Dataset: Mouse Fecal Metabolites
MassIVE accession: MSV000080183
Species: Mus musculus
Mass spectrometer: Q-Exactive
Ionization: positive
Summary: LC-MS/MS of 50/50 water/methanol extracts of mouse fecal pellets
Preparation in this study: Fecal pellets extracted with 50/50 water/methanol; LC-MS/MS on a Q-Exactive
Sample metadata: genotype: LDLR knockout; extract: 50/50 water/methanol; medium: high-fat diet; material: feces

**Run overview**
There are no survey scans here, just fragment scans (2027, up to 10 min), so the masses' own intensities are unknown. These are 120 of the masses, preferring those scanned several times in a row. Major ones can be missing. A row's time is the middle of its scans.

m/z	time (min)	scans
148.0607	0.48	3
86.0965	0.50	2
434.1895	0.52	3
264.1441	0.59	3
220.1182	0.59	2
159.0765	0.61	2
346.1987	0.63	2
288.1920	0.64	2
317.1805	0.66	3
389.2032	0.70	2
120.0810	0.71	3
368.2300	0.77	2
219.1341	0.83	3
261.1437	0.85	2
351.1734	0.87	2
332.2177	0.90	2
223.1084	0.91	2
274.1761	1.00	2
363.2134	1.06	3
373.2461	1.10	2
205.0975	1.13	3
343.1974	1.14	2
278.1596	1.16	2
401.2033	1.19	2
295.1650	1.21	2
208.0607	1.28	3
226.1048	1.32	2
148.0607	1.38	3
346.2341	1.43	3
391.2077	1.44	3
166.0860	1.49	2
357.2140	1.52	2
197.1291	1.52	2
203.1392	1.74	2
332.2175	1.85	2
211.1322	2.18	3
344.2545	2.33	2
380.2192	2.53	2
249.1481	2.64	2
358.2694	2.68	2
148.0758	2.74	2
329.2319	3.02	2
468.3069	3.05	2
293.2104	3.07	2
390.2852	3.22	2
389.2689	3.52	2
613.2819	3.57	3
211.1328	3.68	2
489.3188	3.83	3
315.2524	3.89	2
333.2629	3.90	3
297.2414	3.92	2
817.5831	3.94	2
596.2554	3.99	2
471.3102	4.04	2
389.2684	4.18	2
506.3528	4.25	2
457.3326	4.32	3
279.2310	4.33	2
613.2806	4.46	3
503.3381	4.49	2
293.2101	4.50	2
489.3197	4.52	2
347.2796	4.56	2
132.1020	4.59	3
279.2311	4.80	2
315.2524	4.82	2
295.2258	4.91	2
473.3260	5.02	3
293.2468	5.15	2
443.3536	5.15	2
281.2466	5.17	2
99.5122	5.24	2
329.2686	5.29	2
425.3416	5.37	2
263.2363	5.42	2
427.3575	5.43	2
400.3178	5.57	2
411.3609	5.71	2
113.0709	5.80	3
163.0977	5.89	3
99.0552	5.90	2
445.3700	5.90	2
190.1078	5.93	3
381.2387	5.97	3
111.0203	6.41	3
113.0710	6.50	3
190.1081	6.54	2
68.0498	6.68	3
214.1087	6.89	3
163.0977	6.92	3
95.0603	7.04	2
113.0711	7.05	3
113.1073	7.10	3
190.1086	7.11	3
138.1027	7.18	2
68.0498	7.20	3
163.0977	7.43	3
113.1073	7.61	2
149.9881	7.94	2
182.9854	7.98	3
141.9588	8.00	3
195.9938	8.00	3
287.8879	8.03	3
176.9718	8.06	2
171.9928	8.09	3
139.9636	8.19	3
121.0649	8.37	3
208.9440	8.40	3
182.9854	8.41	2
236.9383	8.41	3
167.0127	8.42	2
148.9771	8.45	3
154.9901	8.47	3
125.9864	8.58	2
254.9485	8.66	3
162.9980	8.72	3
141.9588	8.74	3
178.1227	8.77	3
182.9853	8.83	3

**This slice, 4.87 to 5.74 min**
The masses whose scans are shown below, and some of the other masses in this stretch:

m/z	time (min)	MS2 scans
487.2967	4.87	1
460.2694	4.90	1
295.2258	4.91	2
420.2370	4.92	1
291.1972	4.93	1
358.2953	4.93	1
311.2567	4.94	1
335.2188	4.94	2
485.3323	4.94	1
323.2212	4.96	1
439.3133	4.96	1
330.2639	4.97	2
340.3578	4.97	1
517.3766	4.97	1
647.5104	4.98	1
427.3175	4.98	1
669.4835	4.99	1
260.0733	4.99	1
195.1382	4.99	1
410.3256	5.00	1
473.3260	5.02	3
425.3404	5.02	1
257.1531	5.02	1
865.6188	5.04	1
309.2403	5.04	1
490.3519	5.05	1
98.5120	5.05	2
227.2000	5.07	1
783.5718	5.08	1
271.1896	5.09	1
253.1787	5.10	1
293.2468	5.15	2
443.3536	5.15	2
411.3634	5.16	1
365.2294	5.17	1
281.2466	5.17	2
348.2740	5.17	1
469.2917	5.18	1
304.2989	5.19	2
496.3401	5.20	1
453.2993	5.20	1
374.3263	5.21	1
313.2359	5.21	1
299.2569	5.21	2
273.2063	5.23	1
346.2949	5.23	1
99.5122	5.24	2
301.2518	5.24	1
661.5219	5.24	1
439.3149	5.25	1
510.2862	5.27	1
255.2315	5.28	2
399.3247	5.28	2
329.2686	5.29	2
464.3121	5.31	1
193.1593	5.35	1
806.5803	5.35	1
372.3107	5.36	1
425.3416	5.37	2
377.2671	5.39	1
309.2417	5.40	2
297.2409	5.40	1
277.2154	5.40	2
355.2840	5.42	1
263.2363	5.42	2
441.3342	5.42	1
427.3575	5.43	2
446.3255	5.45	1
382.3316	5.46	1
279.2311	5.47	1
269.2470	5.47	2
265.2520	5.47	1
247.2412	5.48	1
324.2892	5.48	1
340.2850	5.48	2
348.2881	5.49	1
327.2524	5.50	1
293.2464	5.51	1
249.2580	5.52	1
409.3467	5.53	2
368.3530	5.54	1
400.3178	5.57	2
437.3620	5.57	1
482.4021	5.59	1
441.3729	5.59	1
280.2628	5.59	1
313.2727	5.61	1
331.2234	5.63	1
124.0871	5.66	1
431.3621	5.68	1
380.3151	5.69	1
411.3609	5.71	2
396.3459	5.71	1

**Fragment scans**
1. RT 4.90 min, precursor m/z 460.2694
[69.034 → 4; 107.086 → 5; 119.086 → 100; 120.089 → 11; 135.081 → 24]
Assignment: Fragments with one fitting formula: 119.086 C9H11+. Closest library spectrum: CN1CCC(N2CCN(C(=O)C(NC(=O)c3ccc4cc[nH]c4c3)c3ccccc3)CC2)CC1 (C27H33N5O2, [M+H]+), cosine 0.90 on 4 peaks; too weak to name it.

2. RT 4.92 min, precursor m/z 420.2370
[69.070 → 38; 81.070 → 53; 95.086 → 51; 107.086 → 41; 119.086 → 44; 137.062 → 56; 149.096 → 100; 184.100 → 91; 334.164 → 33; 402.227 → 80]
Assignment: Ion formula probably C21H35NNaO6+. Another ion of the same compound would help confirm this.
Annotated peaks: 402.227: C21H33NNaO5+ (H2O lost) | 149.096: C10H13O+ | 119.086: C9H11+ | 107.086: C8H11+ | 95.086: C7H11+ | 81.070: C6H9+ | 69.070: C5H9+

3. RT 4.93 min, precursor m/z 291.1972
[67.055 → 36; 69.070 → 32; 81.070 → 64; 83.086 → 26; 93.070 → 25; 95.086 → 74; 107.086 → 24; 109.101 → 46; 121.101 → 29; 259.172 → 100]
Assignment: Ion formula probably C18H27O3+. A better scan would help confirm this.
Annotated peaks: 109.101: C8H13+ | 107.086: C8H11+ | 95.086: C7H11+ | 93.070: C7H9+ | 83.086: C6H11+ | 81.070: C6H9+ | 69.070: C5H9+ | 67.055: C5H7+

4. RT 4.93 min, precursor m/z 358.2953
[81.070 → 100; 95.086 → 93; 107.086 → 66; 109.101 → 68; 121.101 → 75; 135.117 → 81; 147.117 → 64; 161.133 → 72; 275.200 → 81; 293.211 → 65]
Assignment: Composition C20H40NO4+; not identified further. Likely class: Fatty Acyls. A better scan would help confirm this.
Annotated peaks: 161.133: C12H17+ | 147.117: C11H15+ | 135.117: C10H15+ | 109.101: C8H13+ | 107.086: C8H11+ | 95.086: C7H11+ | 81.070: C6H9+

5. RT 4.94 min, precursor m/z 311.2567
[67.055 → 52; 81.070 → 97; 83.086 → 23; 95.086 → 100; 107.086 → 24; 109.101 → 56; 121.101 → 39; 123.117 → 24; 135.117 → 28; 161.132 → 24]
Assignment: Composition C19H35O3+; not identified further. A better scan would help confirm this.
Annotated peaks: 161.132: C12H17+ | 135.117: C10H15+ | 123.117: C9H15+ | 109.101: C8H13+ | 107.086: C8H11+ | 95.086: C7H11+ | 83.086: C6H11+ | 81.070: C6H9+ | 67.055: C5H7+

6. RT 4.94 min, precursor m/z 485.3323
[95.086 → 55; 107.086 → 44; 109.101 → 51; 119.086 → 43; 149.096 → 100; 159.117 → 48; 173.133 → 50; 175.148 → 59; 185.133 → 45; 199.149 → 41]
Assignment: Fragments with one fitting formula: 119.086 C9H11+, 109.101 C8H13+, 107.086 C8H11+, 95.086 C7H11+. Candidate ion formulas, none certain: C23H49O10+, score 0.13.

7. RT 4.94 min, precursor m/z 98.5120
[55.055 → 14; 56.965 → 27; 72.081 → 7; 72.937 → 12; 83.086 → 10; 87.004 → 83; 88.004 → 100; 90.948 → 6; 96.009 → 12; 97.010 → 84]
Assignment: No annotation.

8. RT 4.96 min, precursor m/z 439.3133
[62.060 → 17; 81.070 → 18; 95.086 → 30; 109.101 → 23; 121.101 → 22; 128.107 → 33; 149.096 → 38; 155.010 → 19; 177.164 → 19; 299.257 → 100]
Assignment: Ion formula probably C24H43N2O5+. This spectrum alone may not be enough to confirm it.
Annotated peaks: 299.257: C18H35O3+ | 177.164: C13H21+ | 149.096: C10H13O+ | 128.107: C7H14NO+ | 109.101: C8H13+ | 95.086: C7H11+ | 81.070: C6H9+ | 62.060: C2H8NO+

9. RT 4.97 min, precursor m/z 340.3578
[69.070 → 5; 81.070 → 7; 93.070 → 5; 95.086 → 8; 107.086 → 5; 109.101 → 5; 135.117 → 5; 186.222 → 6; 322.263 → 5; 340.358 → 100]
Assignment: Ion formula probably C22H46NO+. A better scan would help confirm this.
Annotated peaks: 340.358: C22H46NO+ (precursor) | 186.222: C12H28N+ | 135.117: C10H15+ | 109.101: C8H13+ | 107.086: C8H11+ | 95.086: C7H11+ | 93.070: C7H9+ | 81.070: C6H9+ | 69.070: C5H9+

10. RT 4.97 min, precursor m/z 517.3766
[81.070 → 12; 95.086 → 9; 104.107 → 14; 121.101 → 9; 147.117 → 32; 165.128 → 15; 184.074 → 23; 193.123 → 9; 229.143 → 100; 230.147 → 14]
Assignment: Likely formula C28H52O8 ([M+H]+, ion C28H53O8+). A better scan would help confirm this.
Annotated peaks: 229.143: C12H21O4+ | 193.123: C12H17O2+ | 165.128: C11H17O+ | 147.117: C11H15+ | 95.086: C7H11+ | 81.070: C6H9+

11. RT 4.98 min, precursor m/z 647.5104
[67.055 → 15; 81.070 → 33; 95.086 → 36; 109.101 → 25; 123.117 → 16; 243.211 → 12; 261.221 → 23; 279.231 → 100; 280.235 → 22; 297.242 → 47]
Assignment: Fragments with one fitting formula: 123.117 C9H15+, 109.101 C8H13+, 95.086 C7H11+, 81.070 C6H9+, 67.055 C5H7+. Candidate ion formulas, none certain: C35H72N2O6P+, score 0.11.

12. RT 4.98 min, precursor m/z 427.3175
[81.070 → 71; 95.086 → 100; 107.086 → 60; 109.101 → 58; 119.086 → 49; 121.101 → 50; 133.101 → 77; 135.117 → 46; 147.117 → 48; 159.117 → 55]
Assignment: Fragments with one fitting formula: 147.117 C11H15+, 135.117 C10H15+, 133.101 C10H13+, 119.086 C9H11+, 109.101 C8H13+, 107.086 C8H11+, 95.086 C7H11+, 81.070 C6H9+. Candidate ion formulas, none certain: C23H43N2O5+, score 0.39.

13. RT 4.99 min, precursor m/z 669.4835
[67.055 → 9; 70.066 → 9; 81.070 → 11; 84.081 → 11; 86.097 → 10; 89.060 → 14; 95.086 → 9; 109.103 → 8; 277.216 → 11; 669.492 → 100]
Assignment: Fragments with one fitting formula: 109.103 C8H13+, 95.086 C7H11+, 89.060 C4H9O2+, 86.097 C5H12N+, 84.081 C5H10N+, 81.070 C6H9+, 70.066 C4H8N+, 67.055 C5H7+. Commonly read as 89.060 (polyethylene glycol unit), 86.097 (leucine or isoleucine immonium), 84.081 (lysine or pipecolate immonium), though other structures fit.

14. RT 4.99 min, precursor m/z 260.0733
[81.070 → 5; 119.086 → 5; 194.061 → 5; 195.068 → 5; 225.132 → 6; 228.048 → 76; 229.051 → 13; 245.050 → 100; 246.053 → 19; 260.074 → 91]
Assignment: Likely formula C14H13NO2S ([M+H]+, ion C14H14NO2S+).
Annotated peaks: 260.074: C14H14NO2S+ (precursor) | 228.048: C13H10NOS+ (CH4O lost) | 194.061: C13H8NO+ | 119.086: C9H11+ | 81.070: C6H9+

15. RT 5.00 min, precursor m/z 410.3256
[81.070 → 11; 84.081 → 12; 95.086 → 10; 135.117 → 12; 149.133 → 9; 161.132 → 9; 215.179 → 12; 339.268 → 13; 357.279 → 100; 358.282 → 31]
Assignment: [M+NH4]+ of C24H40O4; probably Deoxycholic acid, CC(CCC(=O)O)C1CCC2C3CCC4CC(O)CCC4(C)C3CC(O)C12C or a near isomer. Likely class: Steroids and steroid derivatives.
Structure candidates for C24H40O4 [M+NH4]+, most likely first: Deoxycholic acid, CC(CCC(=O)O)C1CCC2C3CCC4CC(O)CCC4(C)C3CC(O)C12C 41% | Hyodeoxycholic acid, CC(CCC(=O)O)C1CCC2C3CC(O)C4CC(O)CCC4(C)C3CCC12C 8% | ChenoDeoxyCholic acid, CC(CCC(=O)O)C1CCC2C3C(O)CC4CC(O)CCC4(C)C3CCC12C 8% | CC(CCC(=O)O)C1CCC2C3CCC4CC(O)CCC4(C)C3C(O)CC12C 4% | 11beta,12beta-Dihydroxy-5beta-cholan-24-oic Acid, CC(CCC(=O)O)C1CCC2C3CCC4CCCCC4(C)C3C(O)C(O)C12C 4% | not listed 35%
Annotated peaks: 357.279: C24H37O2+ (2 H2O + NH3 lost) | 339.268: C24H35O+ | 215.179: C16H23+ | 161.132: C12H17+ | 149.133: C11H17+ | 135.117: C10H15+ | 95.086: C7H11+ | 81.070: C6H9+

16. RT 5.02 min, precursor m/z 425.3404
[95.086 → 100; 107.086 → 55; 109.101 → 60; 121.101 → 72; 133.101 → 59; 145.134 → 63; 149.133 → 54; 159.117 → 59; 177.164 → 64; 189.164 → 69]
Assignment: Fragments with one fitting formula: 149.133 C11H17+, 133.101 C10H13+, 109.101 C8H13+, 107.086 C8H11+. Candidate ion formulas, none certain: C24H45N2O4+, score 0.17.

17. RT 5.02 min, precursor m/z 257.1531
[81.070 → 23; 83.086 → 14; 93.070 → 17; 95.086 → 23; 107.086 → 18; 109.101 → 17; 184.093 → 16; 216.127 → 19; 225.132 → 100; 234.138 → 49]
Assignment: Ion formula probably C15H22NaO2+. Another ion of the same compound would help confirm this. Much of the strong signal is not assigned to this ion.

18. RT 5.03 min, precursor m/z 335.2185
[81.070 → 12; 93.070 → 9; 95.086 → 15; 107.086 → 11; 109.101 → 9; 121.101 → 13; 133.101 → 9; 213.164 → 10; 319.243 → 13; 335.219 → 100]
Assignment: Likely formula C18H32O4 ([M+Na]+, ion C18H32NaO4+). Another ion of the same compound would help confirm this.
Annotated peaks: 335.219: C18H32NaO4+ (precursor) | 213.164: C16H21+ | 133.101: C10H13+ | 109.101: C8H13+ | 107.086: C8H11+ | 95.086: C7H11+ | 93.070: C7H9+ | 81.070: C6H9+

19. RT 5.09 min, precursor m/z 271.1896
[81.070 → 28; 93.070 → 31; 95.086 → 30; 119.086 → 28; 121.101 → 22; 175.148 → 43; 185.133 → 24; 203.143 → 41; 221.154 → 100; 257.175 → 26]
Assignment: A weak lead: FA 14:2;O2 methyl ester, C15H26O4, [M+H]+.
Annotated peaks: 257.175: C14H25O4+ (CH2 lost) | 221.154: C14H21O2+ | 203.143: C14H19O+ | 185.133: C14H17+ | 175.148: C13H19+ | 119.086: C9H11+ | 95.086: C7H11+ | 93.070: C7H9+ | 81.070: C6H9+

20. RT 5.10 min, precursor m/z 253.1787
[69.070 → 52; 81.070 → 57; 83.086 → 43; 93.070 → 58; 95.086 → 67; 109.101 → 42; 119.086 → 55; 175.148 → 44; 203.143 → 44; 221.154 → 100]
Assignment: Appears at about the same time as scan 19, and together they fit one molecule, C15H26O4, as [M+H]+ there and [M+H-H2O]+ here. Without that clue: Neutral losses: CH4O to 221.154. Fragments with one fitting formula: 119.086 C9H11+, 109.101 C8H13+, 93.070 C7H9+, 83.086 C6H11+, 81.070 C6H9+, 69.070 C5H9+.

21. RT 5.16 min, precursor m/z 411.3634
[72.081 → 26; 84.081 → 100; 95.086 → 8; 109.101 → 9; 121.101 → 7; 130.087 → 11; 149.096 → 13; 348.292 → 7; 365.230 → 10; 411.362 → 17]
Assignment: Fragments with one fitting formula: 109.101 C8H13+, 84.081 C5H10N+, 72.081 C4H10N+. Commonly read as 84.081 (lysine or pipecolate immonium), though other structures fit.

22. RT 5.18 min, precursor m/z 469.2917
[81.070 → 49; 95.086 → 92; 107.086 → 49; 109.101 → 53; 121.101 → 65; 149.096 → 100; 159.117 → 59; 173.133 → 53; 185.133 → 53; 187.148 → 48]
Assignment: Fragments with one fitting formula: 159.117 C12H15+, 109.101 C8H13+, 107.086 C8H11+, 95.086 C7H11+, 81.070 C6H9+. Candidate ion formulas, none certain: C24H41N2O7+, score 0.14.

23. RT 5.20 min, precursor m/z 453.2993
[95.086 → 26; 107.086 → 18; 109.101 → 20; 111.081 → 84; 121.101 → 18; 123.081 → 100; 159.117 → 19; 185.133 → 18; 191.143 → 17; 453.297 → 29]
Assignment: Likely formula C29H40O4 ([M+H]+, ion C29H41O4+).
Annotated peaks: 453.297: C29H41O4+ (precursor) | 191.143: C13H19O+ | 185.133: C14H17+ | 159.117: C12H15+ | 123.081: C8H11O+ | 111.081: C7H11O+ | 109.101: C8H13+ | 107.086: C8H11+ | 95.086: C7H11+

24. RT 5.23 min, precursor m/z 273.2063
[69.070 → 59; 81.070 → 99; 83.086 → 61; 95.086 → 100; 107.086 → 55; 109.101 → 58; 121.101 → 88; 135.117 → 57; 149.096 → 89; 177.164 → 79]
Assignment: [M+H]+ of C15H28O4; a weak lead is 14-methoxy-14-oxotetradecanoic acid, COC(=O)CCCCCCCCCCCCC(=O)O or something close to it.
Structure candidates for C15H28O4 [M+H]+, most likely first: 14-methoxy-14-oxotetradecanoic acid, COC(=O)CCCCCCCCCCCCC(=O)O 43% | Pentadecanedioic acid, O=C(O)CCCCCCCCCCCCCC(=O)O 6% | not listed 51%
Annotated peaks: 177.164: C13H21+ | 149.096: C10H13O+ | 135.117: C10H15+ | 109.101: C8H13+ | 107.086: C8H11+ | 95.086: C7H11+ | 83.086: C6H11+ | 81.070: C6H9+ | 69.070: C5H9+

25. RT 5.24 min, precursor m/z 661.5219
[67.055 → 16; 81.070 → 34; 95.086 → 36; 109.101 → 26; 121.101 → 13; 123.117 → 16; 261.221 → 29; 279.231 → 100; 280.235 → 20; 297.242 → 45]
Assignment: Fragments with one fitting formula: 123.117 C9H15+, 109.101 C8H13+, 95.086 C7H11+, 81.070 C6H9+, 67.055 C5H7+. Candidate ion formulas, none certain: C37H73O9+, score 0.31; C44H69O4+, score 0.08.

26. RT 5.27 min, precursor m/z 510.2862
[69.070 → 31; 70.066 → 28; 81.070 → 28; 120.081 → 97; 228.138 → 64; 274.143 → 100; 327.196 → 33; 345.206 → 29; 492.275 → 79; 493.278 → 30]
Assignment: Neutral losses: H2O to 492.275. Candidate ion formulas, none certain: C30H40NO6+, score 0.75; C23H45NO9P+, score 0.21. If C30H40NO6+: fragments: 492.275 C30H38NO5+, 345.206 C21H29O4+, 327.196 C21H27O3+, 274.143 C16H20NO3+, 228.138 C15H18NO+, 120.081 C8H10N+, 81.070 C6H9+, 70.066 C4H8N+, 69.070 C5H9+.

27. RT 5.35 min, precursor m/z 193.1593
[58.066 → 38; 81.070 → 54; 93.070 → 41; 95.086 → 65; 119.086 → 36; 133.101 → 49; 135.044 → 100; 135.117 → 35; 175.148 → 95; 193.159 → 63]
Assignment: Composition C13H21O+; not identified further.
Annotated peaks: 193.159: C13H21O+ (precursor) | 175.148: C13H19+ (H2O lost) | 135.117: C10H15+ (C3H6O lost) | 133.101: C10H13+ (C3H8O lost) | 119.086: C9H11+ (C4H10O lost) | 95.086: C7H11+ (C6H10O lost) | 93.070: C7H9+ | 81.070: C6H9+

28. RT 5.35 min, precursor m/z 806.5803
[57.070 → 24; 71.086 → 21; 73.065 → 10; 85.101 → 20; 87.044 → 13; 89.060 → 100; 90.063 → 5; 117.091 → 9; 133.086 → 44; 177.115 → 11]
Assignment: [M+NH4]+ of C39H80O15; a weak lead is CCCCCCCCCCCOCCOCCOCCOCCOCCOCCOCCOCCOCCOCCOCCOCCOCCOCCO or something close to it. Likely class: Organooxygen compounds.
Structure candidates for C39H80O15 [M+NH4]+, most likely first: CCCCCCCCCCCOCCOCCOCCOCCOCCOCCOCCOCCOCCOCCOCCOCCOCCOCCO 38% | not listed 62%
Annotated peaks: 133.086: C6H13O3+ | 117.091: C6H13O2+ | 89.060: C4H9O2+ | 87.044: C4H7O2+ | 85.101: C6H13+ | 73.065: C4H9O+ | 71.086: C5H11+ | 57.070: C4H9+

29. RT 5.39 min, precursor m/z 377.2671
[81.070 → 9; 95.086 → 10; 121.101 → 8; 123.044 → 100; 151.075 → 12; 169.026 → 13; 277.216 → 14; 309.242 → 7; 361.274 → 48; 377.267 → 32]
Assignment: Fragments with one fitting formula: 81.070 C6H9+. Candidate ion formulas, none certain: C21H38NaO4+, score 0.12.

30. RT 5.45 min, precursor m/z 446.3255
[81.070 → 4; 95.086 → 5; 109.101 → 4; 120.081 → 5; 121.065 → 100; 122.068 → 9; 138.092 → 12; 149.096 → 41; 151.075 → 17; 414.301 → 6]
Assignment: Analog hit: FA 18:2 amide of tyramine | [M+H]+ | delta +46.0055 | +CH2O2. That gives C27H43NO4 ([M+H]+). Treat the relationship as a lead only.
Annotated peaks: 151.075: C9H11O2+ | 149.096: C10H13O+ | 138.092: C8H12NO+ | 121.065: C8H9O+ | 109.101: C8H13+ | 95.086: C7H11+ | 81.070: C6H9+

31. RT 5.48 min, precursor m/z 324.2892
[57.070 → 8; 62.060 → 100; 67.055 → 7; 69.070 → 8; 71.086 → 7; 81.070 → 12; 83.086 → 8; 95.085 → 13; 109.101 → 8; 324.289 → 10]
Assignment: A weak lead: NAE 18:2, C20H37NO2, [M+H]+.
Annotated peaks: 324.289: C20H38NO2+ (precursor) | 109.101: C8H13+ | 95.085: C7H11+ | 83.086: C6H11+ | 81.070: C6H9+ | 71.086: C5H11+ | 69.070: C5H9+ | 67.055: C5H7+ | 62.060: C2H8NO+ | 57.070: C4H9+

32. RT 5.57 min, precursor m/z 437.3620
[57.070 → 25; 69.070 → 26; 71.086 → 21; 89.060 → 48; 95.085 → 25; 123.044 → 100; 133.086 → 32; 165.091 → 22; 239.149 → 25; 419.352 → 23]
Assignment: Neutral losses: H2O to 419.352. Fragments with one fitting formula: 89.060 C4H9O2+, 71.086 C5H11+, 69.070 C5H9+, 57.070 C4H9+. Commonly read as 89.060 (polyethylene glycol unit), though other structures fit.

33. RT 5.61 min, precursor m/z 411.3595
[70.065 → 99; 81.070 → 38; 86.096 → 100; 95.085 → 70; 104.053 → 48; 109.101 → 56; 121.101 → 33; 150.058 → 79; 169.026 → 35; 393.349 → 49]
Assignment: Neutral losses: H2O to 393.349. Fragments with one fitting formula: 109.101 C8H13+, 86.096 C5H12N+, 81.070 C6H9+, 70.065 C4H8N+. Commonly read as 86.096 (leucine or isoleucine immonium), 70.065 (proline immonium), though other structures fit.

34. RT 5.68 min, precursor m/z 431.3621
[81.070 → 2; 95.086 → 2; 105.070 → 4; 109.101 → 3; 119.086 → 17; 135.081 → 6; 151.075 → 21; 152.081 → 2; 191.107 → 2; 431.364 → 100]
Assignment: Fragments with one fitting formula: 119.086 C9H11+, 109.101 C8H13+, 105.070 C8H9+, 95.086 C7H11+, 81.070 C6H9+. Candidate ion formulas, none certain: C27H47N2O2+, score 0.32.

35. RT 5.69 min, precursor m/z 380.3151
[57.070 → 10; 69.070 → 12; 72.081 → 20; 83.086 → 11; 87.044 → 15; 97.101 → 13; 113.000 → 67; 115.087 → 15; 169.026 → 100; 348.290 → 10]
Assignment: Ion formula probably C23H42NO3+. Much of the strong signal is not assigned to this ion.

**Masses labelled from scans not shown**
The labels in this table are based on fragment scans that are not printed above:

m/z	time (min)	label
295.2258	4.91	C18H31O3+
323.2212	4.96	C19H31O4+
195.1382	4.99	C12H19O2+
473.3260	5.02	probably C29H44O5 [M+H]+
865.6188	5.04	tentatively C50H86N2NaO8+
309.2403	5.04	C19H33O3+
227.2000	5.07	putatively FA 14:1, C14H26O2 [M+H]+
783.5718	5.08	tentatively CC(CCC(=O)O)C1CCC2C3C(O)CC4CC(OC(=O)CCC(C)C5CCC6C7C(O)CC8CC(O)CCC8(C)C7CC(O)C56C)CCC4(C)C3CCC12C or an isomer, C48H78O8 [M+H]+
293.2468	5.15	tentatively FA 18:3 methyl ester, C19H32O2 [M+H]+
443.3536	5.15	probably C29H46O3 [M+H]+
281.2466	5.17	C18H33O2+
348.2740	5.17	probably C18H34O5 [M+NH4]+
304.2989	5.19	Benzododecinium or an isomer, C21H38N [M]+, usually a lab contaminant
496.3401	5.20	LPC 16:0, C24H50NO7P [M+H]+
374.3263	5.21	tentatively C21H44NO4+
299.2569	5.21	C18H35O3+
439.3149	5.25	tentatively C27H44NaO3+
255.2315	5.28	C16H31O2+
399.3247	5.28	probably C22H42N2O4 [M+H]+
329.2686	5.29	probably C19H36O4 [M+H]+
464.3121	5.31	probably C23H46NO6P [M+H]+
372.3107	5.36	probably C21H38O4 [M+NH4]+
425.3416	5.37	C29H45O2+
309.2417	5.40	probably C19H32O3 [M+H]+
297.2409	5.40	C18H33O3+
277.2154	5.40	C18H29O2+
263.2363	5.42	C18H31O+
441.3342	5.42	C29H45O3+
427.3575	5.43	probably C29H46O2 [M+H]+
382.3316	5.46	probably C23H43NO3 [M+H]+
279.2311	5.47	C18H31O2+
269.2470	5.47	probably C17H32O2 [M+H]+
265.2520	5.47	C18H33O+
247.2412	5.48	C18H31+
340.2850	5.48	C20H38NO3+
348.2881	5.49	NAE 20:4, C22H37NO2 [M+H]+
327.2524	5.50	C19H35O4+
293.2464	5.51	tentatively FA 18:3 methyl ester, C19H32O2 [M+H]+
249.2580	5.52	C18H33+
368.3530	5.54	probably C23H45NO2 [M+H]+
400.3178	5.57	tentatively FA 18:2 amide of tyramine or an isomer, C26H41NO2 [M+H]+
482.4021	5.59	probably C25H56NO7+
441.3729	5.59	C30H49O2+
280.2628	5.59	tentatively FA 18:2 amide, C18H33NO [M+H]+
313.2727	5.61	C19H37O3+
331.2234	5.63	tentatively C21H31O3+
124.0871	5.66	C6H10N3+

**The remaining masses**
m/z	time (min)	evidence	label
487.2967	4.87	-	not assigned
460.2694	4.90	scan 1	not assigned
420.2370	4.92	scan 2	tentatively C21H35NNaO6+
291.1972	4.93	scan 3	tentatively C18H27O3+
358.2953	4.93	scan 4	probably C20H40NO4+
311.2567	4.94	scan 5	probably C19H35O3+
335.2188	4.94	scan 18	probably C18H32O4 [M+Na]+
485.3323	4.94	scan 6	not assigned
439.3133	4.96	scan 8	tentatively C24H43N2O5+
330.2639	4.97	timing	probably [M+NH4]+ of the molecule that gives 335.2188 (C18H32O4)
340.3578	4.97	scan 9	tentatively C22H46NO+
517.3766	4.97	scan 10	probably C28H52O8 [M+H]+
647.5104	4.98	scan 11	not assigned
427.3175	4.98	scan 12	not assigned
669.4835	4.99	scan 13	not assigned
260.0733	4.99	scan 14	probably C14H13NO2S [M+H]+
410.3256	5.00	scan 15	likely Deoxycholic acid or an isomer, C24H40O4 [M+NH4]+
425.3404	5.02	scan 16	not assigned
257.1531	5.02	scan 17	tentatively C15H22NaO2+ (the spectrum may be mixed)
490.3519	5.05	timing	probably [M+NH4]+ of the molecule that gives 473.3260 (C29H44O5)
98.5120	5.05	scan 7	not assigned
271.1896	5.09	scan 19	tentatively FA 14:2;O2 methyl ester, C15H26O4 [M+H]+
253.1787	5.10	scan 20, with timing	probably [M+H-H2O]+ of the molecule that gives 271.1896 (tentatively FA 14:2;O2 methyl ester)
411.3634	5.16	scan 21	not assigned
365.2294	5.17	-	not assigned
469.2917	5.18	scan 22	not assigned
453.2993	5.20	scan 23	probably C29H40O4 [M+H]+
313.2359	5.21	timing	probably [M+H-H2O]+ of the molecule that gives 348.2740 (C18H34O5)
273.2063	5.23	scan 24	tentatively 14-methoxy-14-oxotetradecanoic acid or an isomer, C15H28O4 [M+H]+
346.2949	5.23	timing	probably [M+NH4]+ of the molecule that gives 329.2686 (C19H36O4)
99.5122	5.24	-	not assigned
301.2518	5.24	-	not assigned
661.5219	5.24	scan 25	not assigned
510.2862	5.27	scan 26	not assigned
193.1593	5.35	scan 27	C13H21O+
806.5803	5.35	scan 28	tentatively CCCCCCCCCCCOCCOCCOCCOCCOCCOCCOCCOCCOCCOCCOCCOCCOCCOCCO or an isomer, C39H80O15 [M+NH4]+, usually a lab contaminant
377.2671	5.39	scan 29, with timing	probably [M+Na]+ of the molecule that gives 372.3107 (C21H38O4)
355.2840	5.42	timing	probably [M+H]+ of the molecule that gives 372.3107 (C21H38O4)
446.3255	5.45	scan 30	probably C27H43NO4 [M+H]+
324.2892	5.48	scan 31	tentatively NAE 18:2, C20H37NO2 [M+H]+
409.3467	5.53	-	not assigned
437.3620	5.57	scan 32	not assigned
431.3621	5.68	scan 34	not assigned
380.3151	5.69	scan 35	tentatively C23H42NO3+ (the spectrum may be mixed)
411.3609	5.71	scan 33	not assigned
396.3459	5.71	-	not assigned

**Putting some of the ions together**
- At 4.94 min, 2 masses probably come from one molecule, C18H32O4: 335.2188 [M+Na]+ and 330.2639 [M+NH4]+.
- At 5.02 min, 2 masses probably come from one molecule, C29H44O5: 473.3260 [M+H]+ and 490.3519 [M+NH4]+.
- At 5.09 min, 2 masses probably come from one molecule, tentatively FA 14:2;O2 methyl ester (C15H26O4): 271.1896 [M+H]+ and 253.1787 [M+H-H2O]+.
- At 5.17 min, 2 masses probably come from one molecule, C18H34O5: 348.2740 [M+NH4]+ and 313.2359 [M+H-H2O]+.
- At 5.29 min, 2 masses probably come from one molecule, C19H36O4: 329.2686 [M+H]+ and 346.2949 [M+NH4]+.
- At 5.36 min, 3 masses probably come from one molecule, C21H38O4: 372.3107 [M+NH4]+, 355.2840 [M+H]+ and 377.2671 [M+Na]+.